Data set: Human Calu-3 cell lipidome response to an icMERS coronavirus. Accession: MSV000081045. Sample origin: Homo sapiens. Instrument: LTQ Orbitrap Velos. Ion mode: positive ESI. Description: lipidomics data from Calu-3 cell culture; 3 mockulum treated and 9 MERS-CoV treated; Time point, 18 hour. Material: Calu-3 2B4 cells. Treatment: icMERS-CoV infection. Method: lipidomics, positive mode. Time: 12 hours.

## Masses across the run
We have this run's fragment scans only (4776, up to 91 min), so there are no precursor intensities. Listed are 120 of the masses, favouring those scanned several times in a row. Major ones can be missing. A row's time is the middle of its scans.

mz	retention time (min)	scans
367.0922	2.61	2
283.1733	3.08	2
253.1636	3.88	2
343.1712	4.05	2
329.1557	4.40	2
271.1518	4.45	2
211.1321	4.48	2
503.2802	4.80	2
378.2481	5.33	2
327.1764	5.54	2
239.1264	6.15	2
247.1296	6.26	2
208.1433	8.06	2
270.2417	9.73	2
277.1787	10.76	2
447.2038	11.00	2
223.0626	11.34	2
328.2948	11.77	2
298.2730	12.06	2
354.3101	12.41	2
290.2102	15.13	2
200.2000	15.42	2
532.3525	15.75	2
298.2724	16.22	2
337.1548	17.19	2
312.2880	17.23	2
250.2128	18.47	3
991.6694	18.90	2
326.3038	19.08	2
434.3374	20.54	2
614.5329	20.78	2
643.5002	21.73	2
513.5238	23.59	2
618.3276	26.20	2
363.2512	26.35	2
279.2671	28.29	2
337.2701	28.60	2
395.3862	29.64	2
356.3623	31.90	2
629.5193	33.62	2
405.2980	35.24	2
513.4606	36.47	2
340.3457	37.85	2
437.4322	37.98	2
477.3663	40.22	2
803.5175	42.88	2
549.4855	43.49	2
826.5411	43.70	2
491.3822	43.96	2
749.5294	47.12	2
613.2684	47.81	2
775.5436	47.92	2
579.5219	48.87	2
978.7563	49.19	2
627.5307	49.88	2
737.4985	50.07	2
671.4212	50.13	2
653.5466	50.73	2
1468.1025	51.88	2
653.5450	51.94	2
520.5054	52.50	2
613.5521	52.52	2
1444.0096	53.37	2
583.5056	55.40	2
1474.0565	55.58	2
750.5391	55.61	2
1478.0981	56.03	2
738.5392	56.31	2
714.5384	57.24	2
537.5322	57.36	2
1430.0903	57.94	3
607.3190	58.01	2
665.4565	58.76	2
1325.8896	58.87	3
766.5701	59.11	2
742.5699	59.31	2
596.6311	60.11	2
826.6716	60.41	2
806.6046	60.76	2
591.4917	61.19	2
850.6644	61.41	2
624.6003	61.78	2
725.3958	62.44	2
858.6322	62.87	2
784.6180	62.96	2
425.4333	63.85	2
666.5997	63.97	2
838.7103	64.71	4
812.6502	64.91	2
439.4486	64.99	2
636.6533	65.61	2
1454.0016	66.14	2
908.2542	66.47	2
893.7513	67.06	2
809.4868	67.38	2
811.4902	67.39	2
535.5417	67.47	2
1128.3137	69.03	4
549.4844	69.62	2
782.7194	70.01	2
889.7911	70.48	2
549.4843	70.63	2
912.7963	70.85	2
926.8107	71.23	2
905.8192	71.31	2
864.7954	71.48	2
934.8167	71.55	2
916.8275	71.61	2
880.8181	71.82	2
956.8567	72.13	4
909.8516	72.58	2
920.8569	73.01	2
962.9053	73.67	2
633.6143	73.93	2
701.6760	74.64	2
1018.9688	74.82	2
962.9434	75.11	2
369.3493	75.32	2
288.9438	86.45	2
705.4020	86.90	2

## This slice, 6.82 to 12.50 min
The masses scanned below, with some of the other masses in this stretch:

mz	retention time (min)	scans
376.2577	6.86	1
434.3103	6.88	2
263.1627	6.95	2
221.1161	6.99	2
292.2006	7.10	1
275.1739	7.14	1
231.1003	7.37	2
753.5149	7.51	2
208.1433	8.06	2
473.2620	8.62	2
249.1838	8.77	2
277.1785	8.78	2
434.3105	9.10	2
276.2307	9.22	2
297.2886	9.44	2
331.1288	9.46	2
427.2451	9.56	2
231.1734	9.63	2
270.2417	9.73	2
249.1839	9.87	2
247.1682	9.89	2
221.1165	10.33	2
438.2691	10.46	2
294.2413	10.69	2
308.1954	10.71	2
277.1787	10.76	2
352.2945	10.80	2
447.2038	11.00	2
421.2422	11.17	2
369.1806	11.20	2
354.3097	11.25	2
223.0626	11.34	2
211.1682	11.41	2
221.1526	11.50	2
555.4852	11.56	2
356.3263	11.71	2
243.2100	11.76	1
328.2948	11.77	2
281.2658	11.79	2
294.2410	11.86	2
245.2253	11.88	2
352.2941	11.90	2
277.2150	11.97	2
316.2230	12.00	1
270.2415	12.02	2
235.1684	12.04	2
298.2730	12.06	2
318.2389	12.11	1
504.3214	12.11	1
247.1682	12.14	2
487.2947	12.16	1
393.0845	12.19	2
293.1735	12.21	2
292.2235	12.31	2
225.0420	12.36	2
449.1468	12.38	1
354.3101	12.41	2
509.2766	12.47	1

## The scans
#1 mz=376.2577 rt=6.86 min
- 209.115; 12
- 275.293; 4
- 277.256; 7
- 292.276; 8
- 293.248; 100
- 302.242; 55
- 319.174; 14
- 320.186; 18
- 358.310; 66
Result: Ion formula C21H34N3O3+; adduct and structure open. This scan alone may not settle the call.

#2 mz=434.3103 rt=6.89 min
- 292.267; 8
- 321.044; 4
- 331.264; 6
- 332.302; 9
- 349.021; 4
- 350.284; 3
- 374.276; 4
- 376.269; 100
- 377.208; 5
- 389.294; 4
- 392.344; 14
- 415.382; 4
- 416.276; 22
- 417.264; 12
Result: C23H40N5O3+; most likely C23H39N5O3 as [M+H]+. No structure assigned. This scan alone may not settle the call. Confidence 0.71.
Peak formulas, by exact mass: 416.276 C23H36N4O3+•; 376.269 C20H34N5O2+ (loss of C3H6O)

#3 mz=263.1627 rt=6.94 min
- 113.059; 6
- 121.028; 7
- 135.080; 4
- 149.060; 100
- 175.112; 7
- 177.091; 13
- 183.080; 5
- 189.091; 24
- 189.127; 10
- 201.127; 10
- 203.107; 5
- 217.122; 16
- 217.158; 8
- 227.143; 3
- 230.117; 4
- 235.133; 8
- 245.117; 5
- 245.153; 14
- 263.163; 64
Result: C16H23O3+; most likely C16H22O3 as [M+H]+. No structure assigned. Confidence 0.88.
Peak formulas, by exact mass: 263.163 precursor; 245.153 C16H21O2+ (loss of H2O); 235.133 C14H19O3+ (loss of C2H4); 217.158 C15H21O+ (loss of CH2O2); 217.122 C14H17O2+ (loss of C2H6O); 203.107 C13H15O2+ (loss of C3H8O); 201.127 C14H17O+ (loss of C2H6O2); 189.127 C13H17O+ (loss of C3H6O2); 189.091 C12H13O2+ (loss of C4H10O); 183.080 C13H11O+; 177.091 C11H13O2+ (loss of C5H10O); 175.112 C12H15O+ (loss of C4H8O2); 149.060 C9H9O2+; 121.028 C7H5O2+; 113.059 C6H9O2+

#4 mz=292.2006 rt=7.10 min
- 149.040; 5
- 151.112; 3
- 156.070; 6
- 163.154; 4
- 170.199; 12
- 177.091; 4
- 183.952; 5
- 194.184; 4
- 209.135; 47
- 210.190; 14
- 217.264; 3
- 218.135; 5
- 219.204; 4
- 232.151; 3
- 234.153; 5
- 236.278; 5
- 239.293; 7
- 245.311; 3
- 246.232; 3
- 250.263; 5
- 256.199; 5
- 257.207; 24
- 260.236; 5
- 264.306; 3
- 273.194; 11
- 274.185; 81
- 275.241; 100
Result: Best ion formula, uncertain: C16H26N3O2+. This scan alone may not settle the call. Much of the strong signal is not assigned to this ion.

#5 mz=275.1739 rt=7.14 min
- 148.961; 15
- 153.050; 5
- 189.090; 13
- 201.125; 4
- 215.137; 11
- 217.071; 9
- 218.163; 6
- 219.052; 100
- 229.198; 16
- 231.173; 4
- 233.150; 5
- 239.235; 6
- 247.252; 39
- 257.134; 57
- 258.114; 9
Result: Best ion formula, uncertain: C16H23N2O2+. This scan alone may not settle the call. Much of the strong signal is not assigned to this ion.

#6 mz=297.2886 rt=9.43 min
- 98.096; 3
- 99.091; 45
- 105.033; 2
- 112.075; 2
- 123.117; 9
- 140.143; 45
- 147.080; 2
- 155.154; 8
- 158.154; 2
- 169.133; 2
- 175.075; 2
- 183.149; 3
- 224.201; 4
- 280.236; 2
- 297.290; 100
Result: C18H37N2O+; most likely C18H36N2O as [M+H]+. No structure assigned. Confidence 0.86.
Structure candidates for C18H36N2O [M+H]+, most likely first: N-(2,2,6,6-tetramethylpiperidin-4-yl)nonanamide, CCCCCCCCC(=O)NC1CC(C)(C)NC(C)(C)C1: 0.16; CC1(C)CC(OC2CC(C)(C)NC(C)(C)C2)CC(C)(C)N1: 0.14; CC1(C)CCCC(C)(C)N1N1C(C)(C)CC(O)CC1(C)C: 0.10; none of these: 0.60
Peak formulas, by exact mass: 297.290 precursor; 224.201 C14H26NO+ (loss of C4H11N); 183.149 C10H19N2O+; 169.133 C9H17N2O+; 158.154 C9H20NO+; 155.154 C9H19N2+; 140.143 C9H18N+; 123.117 C9H15+; 99.091 C5H11N2+; 98.096 C6H12N+

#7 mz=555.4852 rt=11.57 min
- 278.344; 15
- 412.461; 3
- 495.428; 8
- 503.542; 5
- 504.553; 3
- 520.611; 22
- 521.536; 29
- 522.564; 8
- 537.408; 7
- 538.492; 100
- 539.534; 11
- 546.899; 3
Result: Best ion formula, uncertain: C36H63N2O2+. This scan alone may not settle the call. Much of the strong signal is not assigned to this ion.

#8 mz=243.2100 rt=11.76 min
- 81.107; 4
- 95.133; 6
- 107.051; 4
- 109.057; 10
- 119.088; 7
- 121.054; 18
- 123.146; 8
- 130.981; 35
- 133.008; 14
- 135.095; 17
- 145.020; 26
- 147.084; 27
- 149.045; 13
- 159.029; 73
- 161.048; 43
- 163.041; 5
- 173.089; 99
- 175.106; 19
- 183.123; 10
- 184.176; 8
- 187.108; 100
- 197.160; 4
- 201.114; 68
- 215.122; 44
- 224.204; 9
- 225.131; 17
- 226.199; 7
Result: Best ion formula, uncertain: C18H27+. This scan alone may not settle the call. Much of the strong signal is not assigned to this ion.

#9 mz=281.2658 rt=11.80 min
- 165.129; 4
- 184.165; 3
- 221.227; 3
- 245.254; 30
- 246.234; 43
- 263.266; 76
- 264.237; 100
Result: Best ion formula, uncertain: C18H34NO+. The selected precursor is its M+1 isotope peak.

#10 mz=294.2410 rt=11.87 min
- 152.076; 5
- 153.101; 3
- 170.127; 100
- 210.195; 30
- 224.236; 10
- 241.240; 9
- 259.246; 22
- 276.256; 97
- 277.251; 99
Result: Best ion formula, uncertain: C18H32NO2+. This scan alone may not settle the call. Much of the strong signal is not assigned to this ion.

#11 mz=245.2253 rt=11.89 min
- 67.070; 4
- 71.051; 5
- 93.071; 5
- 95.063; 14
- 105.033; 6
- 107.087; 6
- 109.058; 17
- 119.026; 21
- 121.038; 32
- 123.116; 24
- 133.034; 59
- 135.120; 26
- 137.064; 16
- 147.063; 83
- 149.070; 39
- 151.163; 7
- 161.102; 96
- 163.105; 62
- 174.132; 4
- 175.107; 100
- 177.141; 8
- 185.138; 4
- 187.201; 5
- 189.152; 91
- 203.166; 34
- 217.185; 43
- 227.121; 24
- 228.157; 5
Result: Ion formula C18H29+; adduct and structure open. This scan alone may not settle the call. Much of the strong signal is not assigned to this ion.

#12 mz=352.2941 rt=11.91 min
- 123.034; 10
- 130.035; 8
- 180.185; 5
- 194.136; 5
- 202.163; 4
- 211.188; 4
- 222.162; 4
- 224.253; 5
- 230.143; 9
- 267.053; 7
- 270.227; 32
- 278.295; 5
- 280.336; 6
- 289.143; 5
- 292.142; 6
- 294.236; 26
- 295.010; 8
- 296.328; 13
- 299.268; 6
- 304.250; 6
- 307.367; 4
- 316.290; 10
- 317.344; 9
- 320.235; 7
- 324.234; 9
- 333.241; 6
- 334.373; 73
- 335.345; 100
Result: Best ion formula, uncertain: C20H38N3O2+. This scan alone may not settle the call. Much of the strong signal is not assigned to this ion.

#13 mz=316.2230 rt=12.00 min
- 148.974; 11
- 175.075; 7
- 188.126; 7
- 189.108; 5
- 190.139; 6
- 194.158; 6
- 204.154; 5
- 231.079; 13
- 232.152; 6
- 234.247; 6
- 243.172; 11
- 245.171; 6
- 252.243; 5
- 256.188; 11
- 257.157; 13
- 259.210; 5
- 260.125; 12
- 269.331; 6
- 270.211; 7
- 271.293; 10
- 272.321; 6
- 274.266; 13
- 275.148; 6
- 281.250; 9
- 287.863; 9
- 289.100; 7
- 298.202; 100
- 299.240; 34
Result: Best ion formula, uncertain: C18H31NNaO2+. This ion alone may not settle the call. Much of the strong signal is not assigned to this ion.

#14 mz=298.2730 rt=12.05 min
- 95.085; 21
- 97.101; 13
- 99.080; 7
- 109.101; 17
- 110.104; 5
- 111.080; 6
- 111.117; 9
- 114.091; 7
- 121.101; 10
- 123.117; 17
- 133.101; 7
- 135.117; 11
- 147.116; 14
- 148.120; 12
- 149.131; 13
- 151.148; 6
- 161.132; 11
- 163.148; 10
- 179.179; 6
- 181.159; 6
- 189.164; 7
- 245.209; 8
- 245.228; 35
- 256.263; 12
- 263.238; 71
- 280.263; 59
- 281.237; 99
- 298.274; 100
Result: Ion formula C18H36NO2+; adduct and structure open. Confidence 0.97.
Peak formulas, by exact mass: 298.274 precursor; 280.263 C18H34NO+ (loss of H2O); 263.238 C18H31O+ (loss of H2O + NH3); 256.263 C16H34NO+ (loss of C2H2O); 181.159 C12H21O+; 179.179 C13H23+; 163.148 C12H19+; 161.132 C12H17+; 151.148 C11H19+; 149.131 C11H17+; 147.116 C11H15+; 135.117 C10H15+; 133.101 C10H13+; 123.117 C9H15+; 121.101 C9H13+; 114.091 C6H12NO+; 111.117 C8H15+; 111.080 C7H11O+; 109.101 C8H13+; 99.080 C6H11O+; 97.101 C7H13+; 95.085 C7H11+

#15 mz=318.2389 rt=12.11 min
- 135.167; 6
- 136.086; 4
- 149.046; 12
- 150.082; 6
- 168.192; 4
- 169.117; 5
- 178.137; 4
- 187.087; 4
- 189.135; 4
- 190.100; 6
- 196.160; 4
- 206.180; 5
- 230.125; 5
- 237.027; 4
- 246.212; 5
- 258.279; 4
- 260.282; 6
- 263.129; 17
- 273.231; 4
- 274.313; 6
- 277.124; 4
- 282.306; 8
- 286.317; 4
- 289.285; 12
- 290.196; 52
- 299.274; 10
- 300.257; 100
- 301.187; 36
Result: Ion formula C18H33NNaO2+; adduct and structure open. This ion alone may not settle the call.

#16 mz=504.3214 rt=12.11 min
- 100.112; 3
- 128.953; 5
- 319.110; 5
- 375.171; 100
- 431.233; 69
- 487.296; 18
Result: Best ion formula, uncertain: C29H47NO4P+. Confidence 0.59.
Structure candidates for C29H43O4P [M+NH4]+, most likely first: CC(C)(C)c1cc2c(c(C(C)(C)C)c1)OP(=O)(O)Oc1c(cc(C(C)(C)C)cc1C(C)(C)C)C2: 0.47; none of these: 0.53
Peak formulas, by exact mass: 487.296 C29H44O4P+ (loss of NH3); 431.233 C25H36O4P+ (loss of C4H11N); 375.171 C21H28O4P+; 319.110 C17H20O4P+

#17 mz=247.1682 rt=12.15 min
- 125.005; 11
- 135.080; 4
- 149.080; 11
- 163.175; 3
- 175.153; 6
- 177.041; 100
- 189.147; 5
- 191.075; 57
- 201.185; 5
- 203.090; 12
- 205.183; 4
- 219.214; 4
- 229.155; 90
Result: Ion formula C16H23O2+; adduct and structure open. This scan alone may not settle the call. Much of the strong signal is not assigned to this ion.

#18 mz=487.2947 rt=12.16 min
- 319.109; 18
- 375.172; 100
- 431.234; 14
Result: Tentatively CC(C)(C)c1cc2c(c(C(C)(C)C)c1)OP(=O)(O)Oc1c(cc(C(C)(C)C)cc1C(C)(C)C)C2 (C29H43O4P, [M+H]+). Confidence 0.53. Class: Organic phosphoric acids and derivatives.
Structure candidates for C29H43O4P [M+H]+, most likely first: CC(C)(C)c1cc2c(c(C(C)(C)C)c1)OP(=O)(O)Oc1c(cc(C(C)(C)C)cc1C(C)(C)C)C2: 0.53; CC(C)(C)c1ccc2c(C(C)(C)C)c1Cc1c(C(C)(C)C)ccc(c1C(C)(C)C)OP(=O)(O)O2: 0.04; COP1(=O)Oc2c(cc(C(C)(C)C)cc2C(C)(C)C)-c2cc(C(C)(C)C)cc(C(C)(C)C)c2O1: 0.04; CC(C)(C)c1cc2c(c(C(C)(C)C)c1)Cc1c(cc(C(C)(C)C)cc1C(C)(C)C)OP(=O)(O)O2: 0.04; none of these: 0.35
Peak formulas, by exact mass: 431.234 C25H36O4P+ (loss of C4H8); 375.172 C21H28O4P+; 319.109 C17H20O4P+

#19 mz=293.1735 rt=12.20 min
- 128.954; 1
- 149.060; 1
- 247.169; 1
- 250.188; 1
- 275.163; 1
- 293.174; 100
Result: Ion formula C17H25O4+; adduct and structure open. Confidence 0.93.
Peak formulas, by exact mass: 293.174 precursor; 275.163 C17H23O3+ (loss of H2O); 247.169 C16H23O2+ (loss of CH2O2); 149.060 C9H9O2+

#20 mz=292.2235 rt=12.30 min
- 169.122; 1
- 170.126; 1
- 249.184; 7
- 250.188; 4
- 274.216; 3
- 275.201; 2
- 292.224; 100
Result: Ion formula C16H31NNaO2+; adduct and structure open. This ion alone may not settle the call.

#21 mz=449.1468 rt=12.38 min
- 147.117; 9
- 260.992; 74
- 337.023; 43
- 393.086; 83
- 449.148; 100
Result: Losses from the precursor: C4H8 to 393.086. Small ions: 147.117 C11H15+. Candidate ion formulas, none certain: C19H31O8P2+, score 0.40; C24H27NaO5P+, score 0.11.

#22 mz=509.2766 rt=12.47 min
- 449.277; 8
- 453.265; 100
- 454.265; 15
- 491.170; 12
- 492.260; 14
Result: Ion formula C29H43NaO4P+; adduct and structure open. This ion alone may not settle the call.

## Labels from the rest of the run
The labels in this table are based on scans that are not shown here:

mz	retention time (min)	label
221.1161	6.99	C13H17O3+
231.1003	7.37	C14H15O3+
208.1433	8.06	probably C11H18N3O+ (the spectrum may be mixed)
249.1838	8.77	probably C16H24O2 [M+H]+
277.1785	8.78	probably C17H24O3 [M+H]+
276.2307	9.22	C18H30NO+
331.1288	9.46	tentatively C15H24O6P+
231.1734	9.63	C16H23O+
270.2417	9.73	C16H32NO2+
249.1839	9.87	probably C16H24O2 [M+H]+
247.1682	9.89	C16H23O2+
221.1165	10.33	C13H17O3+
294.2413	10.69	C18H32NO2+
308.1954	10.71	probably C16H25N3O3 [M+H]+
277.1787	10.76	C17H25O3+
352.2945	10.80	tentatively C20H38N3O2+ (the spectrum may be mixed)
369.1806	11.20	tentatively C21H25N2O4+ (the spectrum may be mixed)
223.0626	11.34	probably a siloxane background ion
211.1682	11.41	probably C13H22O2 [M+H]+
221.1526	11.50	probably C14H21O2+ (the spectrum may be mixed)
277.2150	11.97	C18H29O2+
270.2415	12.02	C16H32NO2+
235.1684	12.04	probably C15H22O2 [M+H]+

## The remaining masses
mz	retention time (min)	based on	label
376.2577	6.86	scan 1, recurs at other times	probably C21H34N3O3+ (perhaps background, or a peak's tail)
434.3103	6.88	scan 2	probably C23H39N5O3 [M+H]+
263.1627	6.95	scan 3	probably C16H22O3 [M+H]+
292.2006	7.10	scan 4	tentatively C16H26N3O2+ (the spectrum may be mixed)
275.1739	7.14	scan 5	tentatively C16H23N2O2+ (the spectrum may be mixed)
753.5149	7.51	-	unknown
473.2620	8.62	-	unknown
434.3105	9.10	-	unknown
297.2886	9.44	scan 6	probably C18H36N2O [M+H]+
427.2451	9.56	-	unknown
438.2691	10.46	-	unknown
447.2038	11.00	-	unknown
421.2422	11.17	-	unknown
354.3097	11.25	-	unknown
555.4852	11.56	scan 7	tentatively C36H63N2O2+ (the spectrum may be mixed)
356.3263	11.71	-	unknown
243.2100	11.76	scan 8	tentatively C18H27+ (the spectrum may be mixed)
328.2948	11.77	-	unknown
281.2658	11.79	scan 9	perhaps an isotope peak of C18H34NO+
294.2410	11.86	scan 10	tentatively C18H32NO2+ (the spectrum may be mixed)
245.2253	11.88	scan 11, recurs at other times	probably C18H29+ (the spectrum may be mixed) (perhaps background, or a peak's tail)
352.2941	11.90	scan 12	tentatively C20H38N3O2+ (the spectrum may be mixed)
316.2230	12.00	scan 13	tentatively C18H31NNaO2+ (the spectrum may be mixed)
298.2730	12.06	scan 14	C18H36NO2+
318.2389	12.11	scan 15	probably C18H33NNaO2+
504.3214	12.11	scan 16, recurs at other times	tentatively C29H47NO4P+ (perhaps background, or a peak's tail)
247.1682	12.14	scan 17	probably C16H23O2+ (the spectrum may be mixed)
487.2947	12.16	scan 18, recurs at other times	tentatively CC(C)(C)c1cc2c(c(C(C)(C)C)c1)OP(=O)(O)Oc1c(cc(C(C)(C)C)cc1C(C)(C)C)C2, C29H43O4P [M+H]+, usually a lab contaminant (perhaps background, or a peak's tail)
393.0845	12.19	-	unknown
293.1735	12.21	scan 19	C17H25O4+
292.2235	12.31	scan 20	probably C16H31NNaO2+
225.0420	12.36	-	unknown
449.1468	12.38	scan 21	unknown
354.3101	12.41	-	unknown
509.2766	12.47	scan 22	probably C29H43NaO4P+